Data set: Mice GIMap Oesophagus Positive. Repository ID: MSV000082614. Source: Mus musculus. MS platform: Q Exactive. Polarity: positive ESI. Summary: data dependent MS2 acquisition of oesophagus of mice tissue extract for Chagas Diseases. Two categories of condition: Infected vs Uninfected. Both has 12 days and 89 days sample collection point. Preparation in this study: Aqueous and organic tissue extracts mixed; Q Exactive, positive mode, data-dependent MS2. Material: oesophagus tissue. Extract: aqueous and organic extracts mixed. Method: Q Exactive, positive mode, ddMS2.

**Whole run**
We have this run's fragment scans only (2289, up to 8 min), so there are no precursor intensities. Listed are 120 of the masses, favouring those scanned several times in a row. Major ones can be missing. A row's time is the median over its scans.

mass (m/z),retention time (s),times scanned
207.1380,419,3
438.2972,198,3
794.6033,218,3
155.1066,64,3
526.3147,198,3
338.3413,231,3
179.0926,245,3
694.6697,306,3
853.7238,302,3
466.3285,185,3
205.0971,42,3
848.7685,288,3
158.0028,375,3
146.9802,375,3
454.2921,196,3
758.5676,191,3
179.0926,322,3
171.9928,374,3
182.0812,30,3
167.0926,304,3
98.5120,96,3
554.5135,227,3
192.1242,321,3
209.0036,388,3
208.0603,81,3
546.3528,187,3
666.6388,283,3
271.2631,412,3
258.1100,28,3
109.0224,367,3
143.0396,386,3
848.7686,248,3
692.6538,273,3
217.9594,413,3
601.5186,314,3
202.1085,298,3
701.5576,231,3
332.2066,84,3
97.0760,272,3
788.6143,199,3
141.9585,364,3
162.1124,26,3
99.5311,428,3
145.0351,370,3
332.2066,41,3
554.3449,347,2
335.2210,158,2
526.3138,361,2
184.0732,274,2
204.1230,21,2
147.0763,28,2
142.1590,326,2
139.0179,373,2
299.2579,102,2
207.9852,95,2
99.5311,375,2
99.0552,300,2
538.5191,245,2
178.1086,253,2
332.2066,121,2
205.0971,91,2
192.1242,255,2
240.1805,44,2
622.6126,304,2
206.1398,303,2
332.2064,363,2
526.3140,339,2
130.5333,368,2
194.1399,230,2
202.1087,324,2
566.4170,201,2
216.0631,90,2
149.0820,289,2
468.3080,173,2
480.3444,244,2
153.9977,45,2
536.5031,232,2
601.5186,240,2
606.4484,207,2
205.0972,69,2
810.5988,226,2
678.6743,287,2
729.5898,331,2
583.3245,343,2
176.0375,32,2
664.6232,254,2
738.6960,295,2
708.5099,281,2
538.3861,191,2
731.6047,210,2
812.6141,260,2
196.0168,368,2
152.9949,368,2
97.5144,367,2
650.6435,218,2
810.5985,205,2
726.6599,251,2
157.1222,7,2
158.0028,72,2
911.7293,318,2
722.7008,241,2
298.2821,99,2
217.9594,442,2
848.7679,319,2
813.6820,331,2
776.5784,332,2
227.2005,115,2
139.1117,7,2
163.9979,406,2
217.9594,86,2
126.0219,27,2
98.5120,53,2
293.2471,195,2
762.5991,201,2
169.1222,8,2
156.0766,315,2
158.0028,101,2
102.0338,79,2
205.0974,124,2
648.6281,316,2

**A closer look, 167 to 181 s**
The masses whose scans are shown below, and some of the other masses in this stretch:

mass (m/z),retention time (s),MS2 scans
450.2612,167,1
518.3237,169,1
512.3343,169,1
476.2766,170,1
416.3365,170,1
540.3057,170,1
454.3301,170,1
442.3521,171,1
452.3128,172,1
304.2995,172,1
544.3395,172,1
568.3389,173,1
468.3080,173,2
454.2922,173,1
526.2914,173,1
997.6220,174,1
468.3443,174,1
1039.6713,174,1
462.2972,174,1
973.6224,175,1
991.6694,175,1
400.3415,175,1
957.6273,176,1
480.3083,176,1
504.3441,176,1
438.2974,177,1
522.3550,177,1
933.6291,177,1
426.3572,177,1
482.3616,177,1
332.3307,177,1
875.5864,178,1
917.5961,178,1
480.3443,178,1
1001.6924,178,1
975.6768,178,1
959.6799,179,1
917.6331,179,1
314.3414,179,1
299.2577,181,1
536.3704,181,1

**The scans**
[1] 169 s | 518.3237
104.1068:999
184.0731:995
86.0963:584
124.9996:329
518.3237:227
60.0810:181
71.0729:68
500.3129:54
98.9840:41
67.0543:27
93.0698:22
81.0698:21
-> Fragments are those of a lysophosphatidylcholine. Mass fits LPC 18:3, C26H48NO7P, as [M+H]+.
Fragment ions: 518.3237: C26H49NO7P+ (precursor) | 500.3129: C26H47NO6P+ (H2O lost) | 184.0731: C5H15NO4P+ | 124.9996: C2H6O4P+ | 104.1068: C5H14NO+ | 98.9840: H4O4P+ | 86.0963: C5H12N+ | 60.0810: C3H10N+

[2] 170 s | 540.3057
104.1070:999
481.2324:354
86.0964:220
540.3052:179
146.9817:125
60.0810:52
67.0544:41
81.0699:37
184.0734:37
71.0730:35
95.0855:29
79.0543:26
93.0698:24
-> Comes out with scan 1, and together they fit one molecule, C26H48NO7P, as [M+H]+ there and [M+Na]+ here. A weak lead: LPC 18:3, C26H48NO7P, [M+Na]+. (p = 0.63).
Fragment ions: 540.3052: C26H48NNaO7P+ (precursor) | 481.2324: C23H39NaO7P+ (C3H9N lost) | 146.9817: C2H5NaO4P+ | 104.1070: C5H14NO+ | 86.0964: C5H12N+ | 67.0544: C5H7+ | 60.0810: C3H10N+

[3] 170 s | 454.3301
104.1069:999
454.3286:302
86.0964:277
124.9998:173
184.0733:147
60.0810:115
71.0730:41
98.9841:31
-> Probably LPC O-14:0, C22H48NO6P, as [M+H]+. (p = 0.81).
Fragment ions: 454.3286: C22H49NO6P+ (precursor) | 184.0733: C5H15NO4P+ | 124.9998: C2H6O4P+ | 104.1069: C5H14NO+ | 86.0964: C5H12N+ | 60.0810: C3H10N+

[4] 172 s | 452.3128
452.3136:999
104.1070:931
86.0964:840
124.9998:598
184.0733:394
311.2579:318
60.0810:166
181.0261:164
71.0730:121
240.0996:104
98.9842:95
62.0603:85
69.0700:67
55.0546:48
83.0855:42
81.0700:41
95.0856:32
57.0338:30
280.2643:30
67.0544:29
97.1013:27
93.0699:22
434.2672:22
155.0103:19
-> Likely formula C22H46NO6P ([M+H]+, ion C22H47NO6P+). (p = 0.98).
Fragment ions: 452.3136: C22H47NO6P+ (precursor) | 311.2579: C19H35O3+ | 240.0996: C8H19NO5P+ | 184.0733: C5H15NO4P+ | 181.0261: C5H10O5P+ | 124.9998: C2H6O4P+ | 104.1070: C5H14NO+ | 98.9842: H4O4P+ | 86.0964: C5H12N+ | 83.0855: C6H11+ | 81.0700: C6H9+ | 69.0700: C5H9+ | 62.0603: C2H8NO+ | 60.0810: C3H10N+ | 55.0546: C4H7+

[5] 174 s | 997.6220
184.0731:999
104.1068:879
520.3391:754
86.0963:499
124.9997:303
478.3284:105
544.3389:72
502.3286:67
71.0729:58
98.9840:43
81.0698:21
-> Fragments with one fitting formula: 104.1068 C5H14NO+, 86.0963 C5H12N+. No formula scored well. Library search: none.

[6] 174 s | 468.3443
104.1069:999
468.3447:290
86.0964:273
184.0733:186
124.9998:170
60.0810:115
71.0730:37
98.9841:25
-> Probably LPC O-15:0, C23H50NO6P, as [M+H]+. (p = 0.73).
Fragment ions: 468.3447: C23H51NO6P+ (precursor) | 184.0733: C5H15NO4P+ | 124.9998: C2H6O4P+ | 104.1069: C5H14NO+ | 86.0964: C5H12N+ | 60.0810: C3H10N+

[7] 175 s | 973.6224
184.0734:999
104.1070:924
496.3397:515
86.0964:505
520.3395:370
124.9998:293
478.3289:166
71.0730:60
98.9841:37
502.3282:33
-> Fragments with one fitting formula: 104.1070 C5H14NO+, 86.0964 C5H12N+. No formula scored well. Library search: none.

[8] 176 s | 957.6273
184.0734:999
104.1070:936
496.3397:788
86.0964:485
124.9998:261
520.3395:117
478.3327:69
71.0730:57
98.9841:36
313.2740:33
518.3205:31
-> Fragments with one fitting formula: 104.1070 C5H14NO+, 86.0964 C5H12N+. No formula scored well. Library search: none.

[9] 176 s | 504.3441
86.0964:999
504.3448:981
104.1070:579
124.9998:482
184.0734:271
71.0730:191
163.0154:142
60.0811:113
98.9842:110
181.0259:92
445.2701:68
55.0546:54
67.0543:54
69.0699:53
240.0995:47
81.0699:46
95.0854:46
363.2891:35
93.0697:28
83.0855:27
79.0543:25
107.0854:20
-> A weak lead: LPC O-16:0, C24H52NO6P, [M+Na]+. This ion alone may not settle the call. (p = 0.62).
Fragment ions: 504.3448: C24H52NNaO6P+ (precursor) | 445.2701: C21H43NaO6P+ (C3H9N lost) | 104.1070: C5H14NO+ | 95.0854: C7H11+ | 86.0964: C5H12N+ | 81.0699: C6H9+ | 69.0699: C5H9+ | 67.0543: C5H7+ | 60.0811: C3H10N+ | 55.0546: C4H7+

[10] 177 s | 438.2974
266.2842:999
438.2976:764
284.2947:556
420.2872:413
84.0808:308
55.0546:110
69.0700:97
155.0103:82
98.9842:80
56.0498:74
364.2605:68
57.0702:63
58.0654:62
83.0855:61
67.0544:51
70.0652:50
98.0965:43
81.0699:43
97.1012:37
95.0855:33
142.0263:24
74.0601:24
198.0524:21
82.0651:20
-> C21H44NO6P, [M+H]+: LPE O-16:1 or an isomer (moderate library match).
Fragment ions: 438.2976: C21H45NO6P+ (precursor) | 420.2872: C21H43NO5P+ (H2O lost) | 364.2605: C18H39NO4P+ (C3H6O2 lost) | 284.2947: C18H38NO+ | 266.2842: C18H36N+ | 198.0524: C5H13NO5P+ | 155.0103: C3H8O5P+ | 142.0263: C2H9NO4P+ | 98.9842: H4O4P+ | 98.0965: C6H12N+ | 97.1012: C7H13+ | 95.0855: C7H11+ | 84.0808: C5H10N+ | 83.0855: C6H11+ | 81.0699: C6H9+

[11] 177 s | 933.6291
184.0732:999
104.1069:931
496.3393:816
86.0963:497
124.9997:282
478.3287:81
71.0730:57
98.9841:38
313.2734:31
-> Fragments with one fitting formula: 104.1069 C5H14NO+, 86.0963 C5H12N+. No formula scored well. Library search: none.

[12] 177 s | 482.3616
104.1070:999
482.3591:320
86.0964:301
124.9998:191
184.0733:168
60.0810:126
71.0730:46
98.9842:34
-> Appears at about the same time as scan 9, and together they fit one molecule, C24H52NO6P, as [M+Na]+ there and [M+H]+ here. LPC O-16:0, C24H52NO6P, [M+H]+ (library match).
Fragment ions: 482.3591: C24H53NO6P+ (precursor) | 184.0733: C5H15NO4P+ | 124.9998: C2H6O4P+ | 104.1070: C5H14NO+ | 86.0964: C5H12N+ | 60.0810: C3H10N+

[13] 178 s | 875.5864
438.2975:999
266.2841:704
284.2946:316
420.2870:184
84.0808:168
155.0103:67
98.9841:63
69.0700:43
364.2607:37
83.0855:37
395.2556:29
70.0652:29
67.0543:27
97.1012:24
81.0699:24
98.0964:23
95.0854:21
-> Comes out with scan 10, and together they fit one molecule, C21H44NO6P, as [M+H]+ there and [2M+H]+ here. That would make the ion C42H89N2O12P2+.
Fragment ions: 438.2975: C21H45NO6P+ | 420.2870: C21H43NO5P+ | 284.2946: C18H38NO+ | 266.2841: C18H36N+ | 155.0103: C3H8O5P+ | 98.9841: H4O4P+ | 84.0808: C5H10N+ | 69.0700: C5H9+

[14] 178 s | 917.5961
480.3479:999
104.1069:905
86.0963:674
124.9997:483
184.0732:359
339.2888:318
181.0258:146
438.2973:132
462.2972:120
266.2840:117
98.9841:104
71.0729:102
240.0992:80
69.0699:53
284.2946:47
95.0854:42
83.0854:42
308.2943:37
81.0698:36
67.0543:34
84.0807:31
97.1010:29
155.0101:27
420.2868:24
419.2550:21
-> Fragments with one fitting formula: 104.1069 C5H14NO+, 86.0963 C5H12N+, 69.0699 C5H9+. No formula scored well. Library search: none.

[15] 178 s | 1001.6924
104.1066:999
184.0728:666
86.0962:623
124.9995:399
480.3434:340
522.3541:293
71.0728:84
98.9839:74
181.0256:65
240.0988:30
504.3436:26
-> Fragments with one fitting formula: 104.1066 C5H14NO+, 86.0962 C5H12N+. No formula scored well. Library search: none.

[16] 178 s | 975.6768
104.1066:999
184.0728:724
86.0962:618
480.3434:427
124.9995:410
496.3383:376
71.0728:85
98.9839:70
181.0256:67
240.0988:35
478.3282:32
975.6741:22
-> Fragments with one fitting formula: 104.1066 C5H14NO+, 86.0962 C5H12N+. No formula scored well. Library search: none.

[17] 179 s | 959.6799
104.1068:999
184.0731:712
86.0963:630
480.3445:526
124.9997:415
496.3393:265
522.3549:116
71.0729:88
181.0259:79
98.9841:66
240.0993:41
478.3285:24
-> Best ion formula, uncertain: C48H101N2O12P2+. (p = 0.69).
Fragment ions: 496.3393: C24H51NO7P+ | 480.3445: C24H51NO6P+ | 240.0993: C8H19NO5P+ | 184.0731: C5H15NO4P+ | 181.0259: C5H10O5P+ | 124.9997: C2H6O4P+ | 104.1068: C5H14NO+ | 98.9841: H4O4P+ | 86.0963: C5H12N+

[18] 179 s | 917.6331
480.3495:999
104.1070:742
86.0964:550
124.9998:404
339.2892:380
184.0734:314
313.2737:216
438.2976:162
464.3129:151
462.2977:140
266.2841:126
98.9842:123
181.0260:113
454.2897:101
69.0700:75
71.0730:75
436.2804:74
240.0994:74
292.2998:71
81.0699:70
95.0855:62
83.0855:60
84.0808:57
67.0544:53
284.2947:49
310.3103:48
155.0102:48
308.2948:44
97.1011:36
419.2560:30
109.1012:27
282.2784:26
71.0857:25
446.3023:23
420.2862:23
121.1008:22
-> Fragments with one fitting formula: 104.1070 C5H14NO+, 95.0855 C7H11+, 86.0964 C5H12N+, 84.0808 C5H10N+, 83.0855 C6H11+, 81.0699 C6H9+, 69.0700 C5H9+, 67.0544 C5H7+. No formula scored well. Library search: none.

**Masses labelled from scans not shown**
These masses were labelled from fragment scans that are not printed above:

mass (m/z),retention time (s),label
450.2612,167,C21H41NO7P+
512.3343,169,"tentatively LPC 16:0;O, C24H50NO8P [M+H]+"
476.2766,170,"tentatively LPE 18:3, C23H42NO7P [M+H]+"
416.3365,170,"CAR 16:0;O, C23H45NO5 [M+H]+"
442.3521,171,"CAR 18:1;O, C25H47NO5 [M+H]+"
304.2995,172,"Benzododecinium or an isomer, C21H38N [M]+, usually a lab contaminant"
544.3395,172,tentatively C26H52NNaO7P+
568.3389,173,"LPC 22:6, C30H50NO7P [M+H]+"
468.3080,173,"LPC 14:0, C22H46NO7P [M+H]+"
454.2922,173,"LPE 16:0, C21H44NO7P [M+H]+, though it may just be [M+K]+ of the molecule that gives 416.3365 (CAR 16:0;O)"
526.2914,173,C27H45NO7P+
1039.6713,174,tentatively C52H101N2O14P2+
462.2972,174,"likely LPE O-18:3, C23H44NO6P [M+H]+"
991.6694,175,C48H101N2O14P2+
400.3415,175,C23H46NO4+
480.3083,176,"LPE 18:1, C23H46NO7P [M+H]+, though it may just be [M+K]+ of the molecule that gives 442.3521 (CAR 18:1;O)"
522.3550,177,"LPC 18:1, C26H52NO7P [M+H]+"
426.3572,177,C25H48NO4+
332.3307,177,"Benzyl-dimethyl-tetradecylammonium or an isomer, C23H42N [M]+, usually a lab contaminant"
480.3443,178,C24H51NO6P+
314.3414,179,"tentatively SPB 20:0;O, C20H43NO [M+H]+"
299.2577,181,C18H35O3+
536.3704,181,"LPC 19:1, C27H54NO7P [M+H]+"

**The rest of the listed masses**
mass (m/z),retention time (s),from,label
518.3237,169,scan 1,"LPC 18:3, C26H48NO7P [M+H]+"
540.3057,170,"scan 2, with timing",probably [M+Na]+ of the molecule that gives 518.3237 (LPC 18:3)
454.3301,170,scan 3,"likely LPC O-14:0, C22H48NO6P [M+H]+"
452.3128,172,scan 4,probably C22H46NO6P [M+H]+
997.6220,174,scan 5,unassigned
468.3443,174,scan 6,"likely LPC O-15:0, C23H50NO6P [M+H]+"
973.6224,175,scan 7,unassigned
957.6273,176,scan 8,unassigned
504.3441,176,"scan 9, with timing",probably [M+Na]+ of the molecule that gives 482.3616 (putatively LPC O-16:0)
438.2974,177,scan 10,"tentatively LPE O-16:1 or an isomer, C21H44NO6P [M+H]+"
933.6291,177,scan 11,unassigned
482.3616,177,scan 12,"putatively LPC O-16:0, C24H52NO6P [M+H]+"
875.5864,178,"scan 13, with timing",probably [2M+H]+ of the molecule that gives 438.2974 (tentatively LPE O-16:1 or an isomer)
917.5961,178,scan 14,unassigned
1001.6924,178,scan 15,unassigned
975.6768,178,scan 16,unassigned
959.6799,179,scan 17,tentatively C48H101N2O12P2+
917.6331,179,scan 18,unassigned

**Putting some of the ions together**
- At 169 s, 2 masses probably come from one molecule, LPC 18:3 (C26H48NO7P): 518.3237 [M+H]+ and 540.3057 [M+Na]+.
- At 177 s, 2 masses probably come from one molecule, tentatively LPE O-16:1 or an isomer (C21H44NO6P): 438.2974 [M+H]+ and 875.5864 [2M+H]+.
- At 177 s, 2 masses probably come from one molecule, putatively LPC O-16:0 (C24H52NO6P): 482.3616 [M+H]+ and 504.3441 [M+Na]+.